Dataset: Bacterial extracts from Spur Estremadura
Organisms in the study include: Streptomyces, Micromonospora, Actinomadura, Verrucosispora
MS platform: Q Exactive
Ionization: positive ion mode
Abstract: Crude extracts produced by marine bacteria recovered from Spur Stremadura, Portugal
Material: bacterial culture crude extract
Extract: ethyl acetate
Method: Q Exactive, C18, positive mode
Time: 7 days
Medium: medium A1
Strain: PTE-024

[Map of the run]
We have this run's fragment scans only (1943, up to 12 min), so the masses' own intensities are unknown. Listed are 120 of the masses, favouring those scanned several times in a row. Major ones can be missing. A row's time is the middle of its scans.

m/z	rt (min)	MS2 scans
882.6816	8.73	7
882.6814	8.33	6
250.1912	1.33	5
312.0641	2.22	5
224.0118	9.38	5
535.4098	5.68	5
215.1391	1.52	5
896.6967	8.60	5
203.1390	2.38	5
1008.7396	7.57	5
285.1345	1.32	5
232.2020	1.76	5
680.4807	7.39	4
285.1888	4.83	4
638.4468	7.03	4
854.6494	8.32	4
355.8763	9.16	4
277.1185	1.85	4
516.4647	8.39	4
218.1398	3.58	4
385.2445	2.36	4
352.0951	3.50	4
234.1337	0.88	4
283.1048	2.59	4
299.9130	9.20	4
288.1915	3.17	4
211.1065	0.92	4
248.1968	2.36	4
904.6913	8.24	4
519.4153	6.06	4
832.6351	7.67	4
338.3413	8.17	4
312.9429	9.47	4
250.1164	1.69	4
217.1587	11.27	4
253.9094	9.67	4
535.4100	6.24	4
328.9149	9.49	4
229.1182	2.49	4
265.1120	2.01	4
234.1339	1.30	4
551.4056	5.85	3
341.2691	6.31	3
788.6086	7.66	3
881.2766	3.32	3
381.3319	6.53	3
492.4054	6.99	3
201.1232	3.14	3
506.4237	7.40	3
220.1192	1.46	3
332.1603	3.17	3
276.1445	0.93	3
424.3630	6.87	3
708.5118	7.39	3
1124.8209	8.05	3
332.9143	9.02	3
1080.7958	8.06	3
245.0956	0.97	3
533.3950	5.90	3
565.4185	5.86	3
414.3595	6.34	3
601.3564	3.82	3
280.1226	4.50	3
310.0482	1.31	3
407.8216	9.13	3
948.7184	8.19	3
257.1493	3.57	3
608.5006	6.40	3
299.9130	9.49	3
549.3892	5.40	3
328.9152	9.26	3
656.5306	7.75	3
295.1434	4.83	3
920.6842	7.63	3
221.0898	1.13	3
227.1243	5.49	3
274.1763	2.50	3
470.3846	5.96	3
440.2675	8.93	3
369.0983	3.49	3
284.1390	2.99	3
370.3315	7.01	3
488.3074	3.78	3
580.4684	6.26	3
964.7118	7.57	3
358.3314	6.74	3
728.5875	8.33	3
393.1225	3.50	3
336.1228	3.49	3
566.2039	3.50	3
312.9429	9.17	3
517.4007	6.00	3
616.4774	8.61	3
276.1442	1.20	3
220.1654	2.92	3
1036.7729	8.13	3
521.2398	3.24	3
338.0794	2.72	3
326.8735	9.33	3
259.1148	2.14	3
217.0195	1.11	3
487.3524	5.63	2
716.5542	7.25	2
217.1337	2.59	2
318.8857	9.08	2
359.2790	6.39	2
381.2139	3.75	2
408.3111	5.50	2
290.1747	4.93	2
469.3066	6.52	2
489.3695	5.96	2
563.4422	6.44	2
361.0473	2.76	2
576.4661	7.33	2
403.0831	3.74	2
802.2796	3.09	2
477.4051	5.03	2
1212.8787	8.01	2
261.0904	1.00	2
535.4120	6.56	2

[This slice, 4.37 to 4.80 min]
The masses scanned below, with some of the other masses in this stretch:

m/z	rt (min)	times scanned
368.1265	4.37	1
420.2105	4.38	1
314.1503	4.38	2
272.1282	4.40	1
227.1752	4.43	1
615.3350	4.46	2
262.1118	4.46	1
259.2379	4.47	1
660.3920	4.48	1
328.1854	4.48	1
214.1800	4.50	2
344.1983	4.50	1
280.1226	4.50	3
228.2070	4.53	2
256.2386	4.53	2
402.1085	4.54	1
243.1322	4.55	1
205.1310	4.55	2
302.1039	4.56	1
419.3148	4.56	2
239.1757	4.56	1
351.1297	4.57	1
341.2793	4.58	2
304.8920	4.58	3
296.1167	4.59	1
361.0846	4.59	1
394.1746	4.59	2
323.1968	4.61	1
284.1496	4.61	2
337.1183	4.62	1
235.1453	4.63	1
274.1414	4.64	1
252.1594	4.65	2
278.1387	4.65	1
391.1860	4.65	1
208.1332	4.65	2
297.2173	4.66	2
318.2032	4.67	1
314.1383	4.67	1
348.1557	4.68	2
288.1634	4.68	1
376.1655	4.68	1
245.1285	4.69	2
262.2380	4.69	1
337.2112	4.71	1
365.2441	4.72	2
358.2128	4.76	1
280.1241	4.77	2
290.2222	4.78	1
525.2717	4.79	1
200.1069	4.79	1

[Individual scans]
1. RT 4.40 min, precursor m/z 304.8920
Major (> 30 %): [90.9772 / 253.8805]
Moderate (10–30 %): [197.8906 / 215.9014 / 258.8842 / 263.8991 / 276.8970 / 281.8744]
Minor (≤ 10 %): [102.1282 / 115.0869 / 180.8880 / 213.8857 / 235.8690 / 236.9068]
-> Reads as inorganic or metal-containing ion.

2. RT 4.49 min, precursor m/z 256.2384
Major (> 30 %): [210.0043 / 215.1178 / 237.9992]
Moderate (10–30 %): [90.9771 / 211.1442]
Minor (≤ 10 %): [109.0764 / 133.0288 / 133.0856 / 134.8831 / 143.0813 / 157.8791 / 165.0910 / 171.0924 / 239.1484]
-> Unassigned.

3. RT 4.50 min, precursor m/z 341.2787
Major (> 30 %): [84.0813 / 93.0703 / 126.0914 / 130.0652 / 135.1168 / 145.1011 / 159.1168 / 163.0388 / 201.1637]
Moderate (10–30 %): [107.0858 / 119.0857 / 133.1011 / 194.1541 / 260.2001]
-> Ranked ion formulas (unconfirmed): C19H37N2O3+ 0.24. By mass alone: 135.1168 C10H15+, 133.1011 C10H13+, 130.0652 C9H8N+, 119.0857 C9H11+, 107.0858 C8H11+, 93.0703 C7H9+, 84.0813 C5H10N+. Often a marker: 130.0652 (indole methylene), 84.0813 (lysine or pipecolate immonium); isomers are possible.

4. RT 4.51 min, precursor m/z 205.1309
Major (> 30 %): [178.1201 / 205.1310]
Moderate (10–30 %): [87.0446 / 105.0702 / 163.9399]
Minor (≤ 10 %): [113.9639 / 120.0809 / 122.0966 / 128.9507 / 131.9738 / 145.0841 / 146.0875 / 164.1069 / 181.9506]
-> Reads as inorganic or metal-containing ion. This scan alone may not settle the call.

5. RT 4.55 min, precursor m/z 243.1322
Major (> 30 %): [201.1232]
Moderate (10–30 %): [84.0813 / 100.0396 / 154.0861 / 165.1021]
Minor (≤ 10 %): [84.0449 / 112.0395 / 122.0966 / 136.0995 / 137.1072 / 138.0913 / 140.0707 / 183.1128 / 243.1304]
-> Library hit: UNII-73HDP58ZFK; C11H18N2O4; [M+H]+; CC(=O)N(O)CCCCCN1C(=O)CCC1=O. The isomer CC(=O)N(O)CCCCCn1c(O)ccc1O fits about as well.
Peaks:
84.0813 C5H10N+
100.0396 C4H6NO2+
112.0395 C5H6NO2+
122.0966 C8H12N+
137.1072 C8H13N2+
138.0913 C8H12NO+
140.0707 C7H10NO2+
154.0861 C8H12NO2+ (loss of C3H7NO2)
165.1021 C9H13N2O+ (loss of C2H6O3)
183.1128 C9H15N2O2+ (loss of C2H4O2)
201.1232 C9H17N2O3+ (loss of C2H2O)

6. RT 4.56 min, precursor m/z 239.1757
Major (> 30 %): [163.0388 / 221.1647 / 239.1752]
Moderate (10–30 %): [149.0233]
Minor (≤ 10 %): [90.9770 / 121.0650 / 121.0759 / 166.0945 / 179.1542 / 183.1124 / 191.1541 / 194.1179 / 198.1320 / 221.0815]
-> Ion formula probably C13H23N2O2+. Some main peaks are unassigned, so the spectrum may be mixed.

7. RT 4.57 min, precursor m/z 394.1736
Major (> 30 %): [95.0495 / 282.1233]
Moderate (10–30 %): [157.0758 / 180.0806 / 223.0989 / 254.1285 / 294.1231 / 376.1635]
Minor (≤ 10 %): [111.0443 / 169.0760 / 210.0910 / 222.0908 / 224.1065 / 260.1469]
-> C22H24N3O4+; most likely C22H23N3O4 as [M+H]+. No structure assigned.
Peaks:
95.0495 C6H7O+
111.0443 C6H7O2+
157.0758 C10H9N2+
169.0760 C11H9N2+
180.0806 C13H10N+
210.0910 C14H12NO+
222.0908 C15H12NO+
223.0989 C15H13NO+•
224.1065 C15H14NO+
254.1285 C15H16N3O+
282.1233 C16H16N3O2+
294.1231 C17H16N3O2+

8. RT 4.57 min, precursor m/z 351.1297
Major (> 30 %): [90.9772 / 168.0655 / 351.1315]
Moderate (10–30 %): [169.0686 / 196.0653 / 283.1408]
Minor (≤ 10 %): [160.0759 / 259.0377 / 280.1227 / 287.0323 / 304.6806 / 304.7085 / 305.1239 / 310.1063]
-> Neutral losses: CH2O2 to 305.1239.

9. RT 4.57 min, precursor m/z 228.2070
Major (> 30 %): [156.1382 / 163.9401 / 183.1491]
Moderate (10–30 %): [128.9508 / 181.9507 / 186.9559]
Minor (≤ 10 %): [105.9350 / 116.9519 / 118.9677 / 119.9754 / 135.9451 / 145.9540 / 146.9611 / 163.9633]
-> Reads as inorganic or metal-containing ion. This scan alone may not settle the call.

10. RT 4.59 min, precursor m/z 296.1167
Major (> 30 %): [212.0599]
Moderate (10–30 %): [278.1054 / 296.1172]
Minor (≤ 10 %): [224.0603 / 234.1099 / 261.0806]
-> Ion formula probably C12H18N5O2S+.
Peaks:
212.0599 C7H10N5OS+ (loss of C5H8O)
261.0806 C12H13N4OS+ (loss of H2O + NH3)
296.1172 precursor

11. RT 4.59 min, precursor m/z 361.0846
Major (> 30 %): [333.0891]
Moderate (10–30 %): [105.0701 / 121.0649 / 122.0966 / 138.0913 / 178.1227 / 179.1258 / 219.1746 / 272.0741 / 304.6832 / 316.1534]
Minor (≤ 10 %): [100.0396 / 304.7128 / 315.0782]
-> Ranked ion formulas (unconfirmed): C17H17N2O5S+ 0.63. If right, neutral C17H16N2O5S, [M+H]+. Under C17H17N2O5S+: assigned product ions: 333.0891 C16H17N2O4S+, 315.0782 C16H15N2O3S+, 272.0741 C15H14NO2S+, 138.0913 C8H12NO+, 122.0966 C8H12N+, 121.0649 C8H9O+, 105.0701 C8H9+, 100.0396 C4H6NO2+. Neutral losses: CO to 333.0891.

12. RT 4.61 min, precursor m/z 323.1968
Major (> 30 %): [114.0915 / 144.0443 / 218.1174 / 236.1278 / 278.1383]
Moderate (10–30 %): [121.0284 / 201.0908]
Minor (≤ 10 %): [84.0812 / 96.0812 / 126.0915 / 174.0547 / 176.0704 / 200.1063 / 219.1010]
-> Ion formula probably C17H27N2O4+.
Peaks:
84.0812 C5H10N+
96.0812 C6H10N+
114.0915 C6H12NO+
121.0284 C7H5O2+
126.0915 C7H12NO+
144.0443 C9H6NO+
174.0547 C10H8NO2+
176.0704 C10H10NO2+
218.1174 C13H16NO2+
219.1010 C13H15O3+
236.1278 C13H18NO3+ (loss of C4H9NO)
278.1383 C15H20NO4+ (loss of C2H7N)

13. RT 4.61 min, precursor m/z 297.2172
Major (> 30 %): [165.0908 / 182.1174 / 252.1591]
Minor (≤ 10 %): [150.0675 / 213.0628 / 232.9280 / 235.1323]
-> Tentatively N-[2-(3,4-dimethoxyphenyl)ethyl]hexanamide, CCCCCC(=O)NCCc1ccc(OC)c(OC)c1 or a related isomer (C16H25NO3, [M+NH4]+).
Ranked candidates for C16H25NO3 [M+NH4]+:
N-[2-(3,4-dimethoxyphenyl)ethyl]hexanamide, CCCCCC(=O)NCCc1ccc(OC)c(OC)c1 41%
N-[2-(3,4-dimethoxyphenyl)ethyl]-4-methylpentanamide, COc1ccc(CCNC(=O)CCC(C)C)cc1OC 5%
none of these 54%
Peaks:
165.0908 C10H13O2+
182.1174 C10H16NO2+
252.1591 C14H22NO3+ (loss of C2H7N)

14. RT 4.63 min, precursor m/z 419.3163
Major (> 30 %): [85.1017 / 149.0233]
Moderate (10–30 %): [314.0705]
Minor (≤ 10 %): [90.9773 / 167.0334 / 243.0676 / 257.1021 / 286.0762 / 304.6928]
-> C26H43O4+; most likely C26H42O4 as [M+H]+. No structure assigned.
Peaks:
85.1017 C6H13+
149.0233 C8H5O3+

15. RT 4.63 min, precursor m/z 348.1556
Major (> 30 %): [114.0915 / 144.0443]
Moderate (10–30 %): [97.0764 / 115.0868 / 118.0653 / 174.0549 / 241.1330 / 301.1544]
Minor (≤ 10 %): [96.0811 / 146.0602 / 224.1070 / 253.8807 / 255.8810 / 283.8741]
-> Ranked ion formulas (unconfirmed): C17H22N3O5+ 0.50. By mass alone: 118.0653 C8H8N+, 115.0868 C5H11N2O+, 114.0915 C6H12NO+, 97.0764 C5H9N2+, 96.0811 C6H10N+.

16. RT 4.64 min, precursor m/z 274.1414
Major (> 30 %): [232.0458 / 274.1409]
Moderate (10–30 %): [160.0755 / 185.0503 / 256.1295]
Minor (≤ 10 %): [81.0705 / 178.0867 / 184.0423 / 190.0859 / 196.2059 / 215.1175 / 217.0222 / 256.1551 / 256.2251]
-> The ion is C14H21NNaO3+. This ion alone may not settle the call.

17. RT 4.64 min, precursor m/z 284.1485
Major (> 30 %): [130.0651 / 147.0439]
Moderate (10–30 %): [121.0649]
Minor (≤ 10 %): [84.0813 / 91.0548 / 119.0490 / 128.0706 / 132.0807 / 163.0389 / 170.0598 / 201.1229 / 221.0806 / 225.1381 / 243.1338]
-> Ranked ion formulas (unconfirmed): C14H22NO5+ 0.52. Under C14H22NO5+: fragment formulas: 170.0598 C11H8NO+, 147.0439 C9H7O2+, 130.0651 C9H8N+, 128.0706 C6H10NO2+, 121.0649 C8H9O+.

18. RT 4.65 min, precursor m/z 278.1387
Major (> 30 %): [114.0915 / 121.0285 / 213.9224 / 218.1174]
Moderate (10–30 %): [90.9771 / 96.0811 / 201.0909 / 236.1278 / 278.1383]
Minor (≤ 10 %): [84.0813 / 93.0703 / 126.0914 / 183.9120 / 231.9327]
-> C15H20NO4+; most likely C15H19NO4 as [M+H]+. No structure assigned.
Peaks:
84.0813 C5H10N+
93.0703 C7H9+
96.0811 C6H10N+
114.0915 C6H12NO+
121.0285 C7H5O2+
126.0914 C7H12NO+
201.0909 C13H13O2+ (loss of C2H7NO2)
218.1174 C13H16NO2+ (loss of C2H4O2)
236.1278 C13H18NO3+ (loss of C2H2O)
278.1383 precursor

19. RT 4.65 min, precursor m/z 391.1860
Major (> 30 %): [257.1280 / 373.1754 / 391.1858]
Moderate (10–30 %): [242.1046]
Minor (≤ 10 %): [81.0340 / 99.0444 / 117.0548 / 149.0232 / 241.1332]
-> C20H27N2O6+; most likely C20H26N2O6 as [M+H]+. No structure assigned.
Peaks:
81.0340 C5H5O+
99.0444 C5H7O2+
149.0232 C8H5O3+
241.1332 C15H17N2O+
242.1046 C14H14N2O2+•
257.1280 C15H17N2O2+
373.1754 C20H25N2O5+ (loss of H2O)
391.1858 precursor

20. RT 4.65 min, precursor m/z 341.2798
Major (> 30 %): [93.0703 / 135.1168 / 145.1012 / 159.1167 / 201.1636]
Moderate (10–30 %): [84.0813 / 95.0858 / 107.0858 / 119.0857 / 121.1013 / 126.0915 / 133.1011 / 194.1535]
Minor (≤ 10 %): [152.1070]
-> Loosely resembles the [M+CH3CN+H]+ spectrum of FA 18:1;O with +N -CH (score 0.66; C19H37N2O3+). Ranked ion formulas (unconfirmed): C19H37N2O3+ 0.65. If right, neutral C19H36N2O3, [M+H]+. Under C19H37N2O3+: assigned product ions: 194.1535 C12H20NO+, 159.1167 C12H15+, 152.1070 C9H14NO+, 145.1012 C11H13+, 135.1168 C10H15+, 133.1011 C10H13+, 126.0915 C7H12NO+, 121.1013 C9H13+, 119.0857 C9H11+, 107.0858 C8H11+, 95.0858 C7H11+, 93.0703 C7H9+, 84.0813 C5H10N+.

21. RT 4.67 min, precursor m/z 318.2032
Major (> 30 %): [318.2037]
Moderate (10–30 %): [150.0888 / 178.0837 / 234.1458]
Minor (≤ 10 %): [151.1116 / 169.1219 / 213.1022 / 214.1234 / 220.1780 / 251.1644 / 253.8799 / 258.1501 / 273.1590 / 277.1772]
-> Ion formula probably C17H29NNaO3+.
Peaks:
150.0888 C7H13NNaO+
151.1116 C10H15O+
169.1219 C10H17O2+
178.0837 C8H13NNaO2+
234.1458 C12H21NNaO2+ (loss of C5H8O)
251.1644 C15H23O3+ (loss of C2H6NNa)
277.1772 C15H26NaO3+ (loss of C2H3N)
318.2037 precursor

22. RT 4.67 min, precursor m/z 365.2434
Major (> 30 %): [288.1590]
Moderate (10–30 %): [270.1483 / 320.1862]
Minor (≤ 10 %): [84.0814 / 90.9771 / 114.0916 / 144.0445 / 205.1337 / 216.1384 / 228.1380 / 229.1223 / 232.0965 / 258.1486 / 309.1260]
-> Ranked ion formulas (unconfirmed): C20H33N2O4+ 0.46. Neutral losses: C2H7N to 320.1862. By mass alone: 114.0916 C6H12NO+, 84.0814 C5H10N+.

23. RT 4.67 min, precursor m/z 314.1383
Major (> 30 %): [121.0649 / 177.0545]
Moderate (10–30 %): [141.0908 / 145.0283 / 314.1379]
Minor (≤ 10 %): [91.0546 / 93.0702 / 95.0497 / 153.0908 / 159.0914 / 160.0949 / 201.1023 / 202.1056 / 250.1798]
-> [M+H]+ of C18H19NO4. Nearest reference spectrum feruloyltyramine, COc1cc(C=CC(=O)NCCc2ccc(O)cc2)ccc1O; the fit is partial, so an isomer is as likely.
Peaks:
91.0546 C7H7+
93.0702 C7H9+
121.0649 C8H9O+
145.0283 C9H5O2+
177.0545 C10H9O3+
314.1379 precursor

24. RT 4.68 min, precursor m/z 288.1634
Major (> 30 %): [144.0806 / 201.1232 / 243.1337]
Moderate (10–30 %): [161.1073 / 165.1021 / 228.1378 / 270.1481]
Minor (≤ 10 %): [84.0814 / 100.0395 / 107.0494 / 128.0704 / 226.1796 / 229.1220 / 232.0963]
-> By mass alone: 100.0395 C4H6NO2+, 84.0814 C5H10N+.

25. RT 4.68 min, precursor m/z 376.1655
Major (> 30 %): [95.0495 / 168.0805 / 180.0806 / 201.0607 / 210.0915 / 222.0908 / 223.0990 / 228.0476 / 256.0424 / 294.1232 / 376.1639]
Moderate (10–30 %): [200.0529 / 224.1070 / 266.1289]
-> The ion is C22H22N3O3+. This ion alone may not settle the call.
Peaks:
95.0495 C6H7O+
168.0805 C12H10N+
180.0806 C13H10N+
210.0915 C14H12NO+
222.0908 C15H12NO+
223.0990 C15H13NO+•
224.1070 C15H14NO+
266.1289 C16H16N3O+
294.1232 C17H16N3O2+ (loss of C5H6O)
376.1639 precursor

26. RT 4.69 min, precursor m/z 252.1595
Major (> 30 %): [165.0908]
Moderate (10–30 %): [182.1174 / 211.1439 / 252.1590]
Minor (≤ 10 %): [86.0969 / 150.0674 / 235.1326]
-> The ion is C14H22NO3+. Likely class: Benzene and substituted derivatives.
Peaks:
86.0969 C5H12N+
165.0908 C10H13O2+ (loss of C4H9NO)
182.1174 C10H16NO2+ (loss of C4H6O)
252.1590 precursor

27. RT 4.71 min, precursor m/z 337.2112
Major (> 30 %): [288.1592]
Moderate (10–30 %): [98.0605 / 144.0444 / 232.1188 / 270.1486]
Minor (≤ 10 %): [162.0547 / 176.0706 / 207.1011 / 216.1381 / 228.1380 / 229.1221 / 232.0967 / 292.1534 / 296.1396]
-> Ion formula probably C18H29N2O4+.
Peaks:
98.0605 C5H8NO+
144.0444 C9H6NO+
162.0547 C9H8NO2+
176.0706 C10H10NO2+
207.1011 C12H15O3+
216.1381 C14H18NO+
228.1380 C15H18NO+
229.1221 C15H17O2+
270.1486 C17H20NO2+
288.1592 C17H22NO3+
292.1534 C16H22NO4+ (loss of C2H7N)

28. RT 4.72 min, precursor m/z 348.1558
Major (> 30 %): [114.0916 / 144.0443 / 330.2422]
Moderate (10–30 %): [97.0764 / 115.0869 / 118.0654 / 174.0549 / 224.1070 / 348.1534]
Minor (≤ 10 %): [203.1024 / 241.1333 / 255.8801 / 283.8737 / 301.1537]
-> By mass alone: 118.0654 C8H8N+, 115.0869 C5H11N2O+, 114.0916 C6H12NO+, 97.0764 C5H9N2+.

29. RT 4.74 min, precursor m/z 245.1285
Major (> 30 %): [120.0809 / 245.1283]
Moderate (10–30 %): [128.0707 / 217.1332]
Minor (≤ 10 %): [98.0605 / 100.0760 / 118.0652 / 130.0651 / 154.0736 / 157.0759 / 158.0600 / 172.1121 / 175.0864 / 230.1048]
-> The ion is C14H17N2O2+.
Peaks:
98.0605 C5H8NO+
100.0760 C5H10NO+
118.0652 C8H8N+
120.0809 C8H10N+
128.0707 C6H10NO2+
130.0651 C9H8N+
154.0736 C7H10N2O2+•
157.0759 C10H9N2+ (loss of C4H8O2)
158.0600 C10H8NO+ (loss of C4H9NO)
172.1121 C12H14N+ (loss of C2H3NO2)
175.0864 C10H11N2O+ (loss of C4H6O)
217.1332 C13H17N2O+ (loss of CO)
245.1283 precursor

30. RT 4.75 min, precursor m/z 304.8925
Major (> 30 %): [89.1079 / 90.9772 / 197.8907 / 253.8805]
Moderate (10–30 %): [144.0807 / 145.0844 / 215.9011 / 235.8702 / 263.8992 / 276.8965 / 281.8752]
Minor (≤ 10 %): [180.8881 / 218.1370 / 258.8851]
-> Reads as inorganic or metal-containing ion.

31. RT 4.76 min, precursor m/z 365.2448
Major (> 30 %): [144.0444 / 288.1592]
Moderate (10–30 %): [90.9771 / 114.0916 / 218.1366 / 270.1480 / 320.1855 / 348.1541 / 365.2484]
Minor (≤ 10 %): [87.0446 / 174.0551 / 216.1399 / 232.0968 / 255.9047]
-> By mass alone: 114.0916 C6H12NO+, 87.0446 C4H7O2+.

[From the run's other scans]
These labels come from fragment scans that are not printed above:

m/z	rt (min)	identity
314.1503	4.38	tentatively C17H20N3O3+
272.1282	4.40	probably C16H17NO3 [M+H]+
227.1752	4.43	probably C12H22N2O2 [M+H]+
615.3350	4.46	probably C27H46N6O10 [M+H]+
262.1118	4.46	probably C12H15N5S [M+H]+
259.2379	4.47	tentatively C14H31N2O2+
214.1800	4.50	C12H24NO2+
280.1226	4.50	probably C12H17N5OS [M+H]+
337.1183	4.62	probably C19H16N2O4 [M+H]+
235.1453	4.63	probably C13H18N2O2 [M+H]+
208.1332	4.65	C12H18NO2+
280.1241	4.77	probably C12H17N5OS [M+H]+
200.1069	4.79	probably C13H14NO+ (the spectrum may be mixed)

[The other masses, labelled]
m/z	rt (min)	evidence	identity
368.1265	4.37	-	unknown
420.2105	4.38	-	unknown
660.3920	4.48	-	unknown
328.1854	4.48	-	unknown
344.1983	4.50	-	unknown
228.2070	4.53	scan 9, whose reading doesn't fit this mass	unknown
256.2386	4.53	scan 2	unknown
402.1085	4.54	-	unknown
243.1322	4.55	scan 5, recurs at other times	putatively UNII-73HDP58ZFK or an isomer, C11H18N2O4 [M+H]+ (perhaps background, or a peak's tail)
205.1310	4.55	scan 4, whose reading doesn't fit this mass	unknown
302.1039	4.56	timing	probably [M+Na]+ of the molecule that gives 280.1226 (C12H17N5OS)
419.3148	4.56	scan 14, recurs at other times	probably C26H42O4 [M+H]+ (perhaps background, or a peak's tail)
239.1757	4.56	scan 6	tentatively C13H23N2O2+ (the spectrum may be mixed)
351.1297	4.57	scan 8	unknown
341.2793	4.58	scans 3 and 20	unknown
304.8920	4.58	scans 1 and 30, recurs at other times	probably an inorganic or metal-containing ion (perhaps background, or a peak's tail)
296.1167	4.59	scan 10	tentatively C12H18N5O2S+
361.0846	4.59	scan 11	unknown
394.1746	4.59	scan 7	probably C22H23N3O4 [M+H]+
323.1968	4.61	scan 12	tentatively C17H27N2O4+
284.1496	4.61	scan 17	unknown
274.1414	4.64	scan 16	probably C14H21NNaO3+
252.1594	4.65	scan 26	C14H22NO3+
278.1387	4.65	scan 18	probably C15H19NO4 [M+H]+
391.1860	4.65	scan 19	probably C20H26N2O6 [M+H]+
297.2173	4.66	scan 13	tentatively N-[2-(3,4-dimethoxyphenyl)ethyl]hexanamide or an isomer, C16H25NO3 [M+NH4]+
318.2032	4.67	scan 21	tentatively C17H29NNaO3+
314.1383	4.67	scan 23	tentatively feruloyltyramine or an isomer, C18H19NO4 [M+H]+
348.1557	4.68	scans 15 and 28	unknown
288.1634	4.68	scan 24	unknown
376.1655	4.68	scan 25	probably C22H22N3O3+
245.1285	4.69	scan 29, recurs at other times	C14H17N2O2+ (perhaps background, or a peak's tail)
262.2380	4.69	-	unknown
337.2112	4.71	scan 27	tentatively C18H29N2O4+
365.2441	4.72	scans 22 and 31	unknown
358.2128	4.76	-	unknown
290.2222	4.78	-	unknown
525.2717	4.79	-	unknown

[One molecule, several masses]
- At 4.50 min, 2 masses probably come from one molecule, C12H17N5OS: 280.1226 [M+H]+ and 302.1039 [M+Na]+.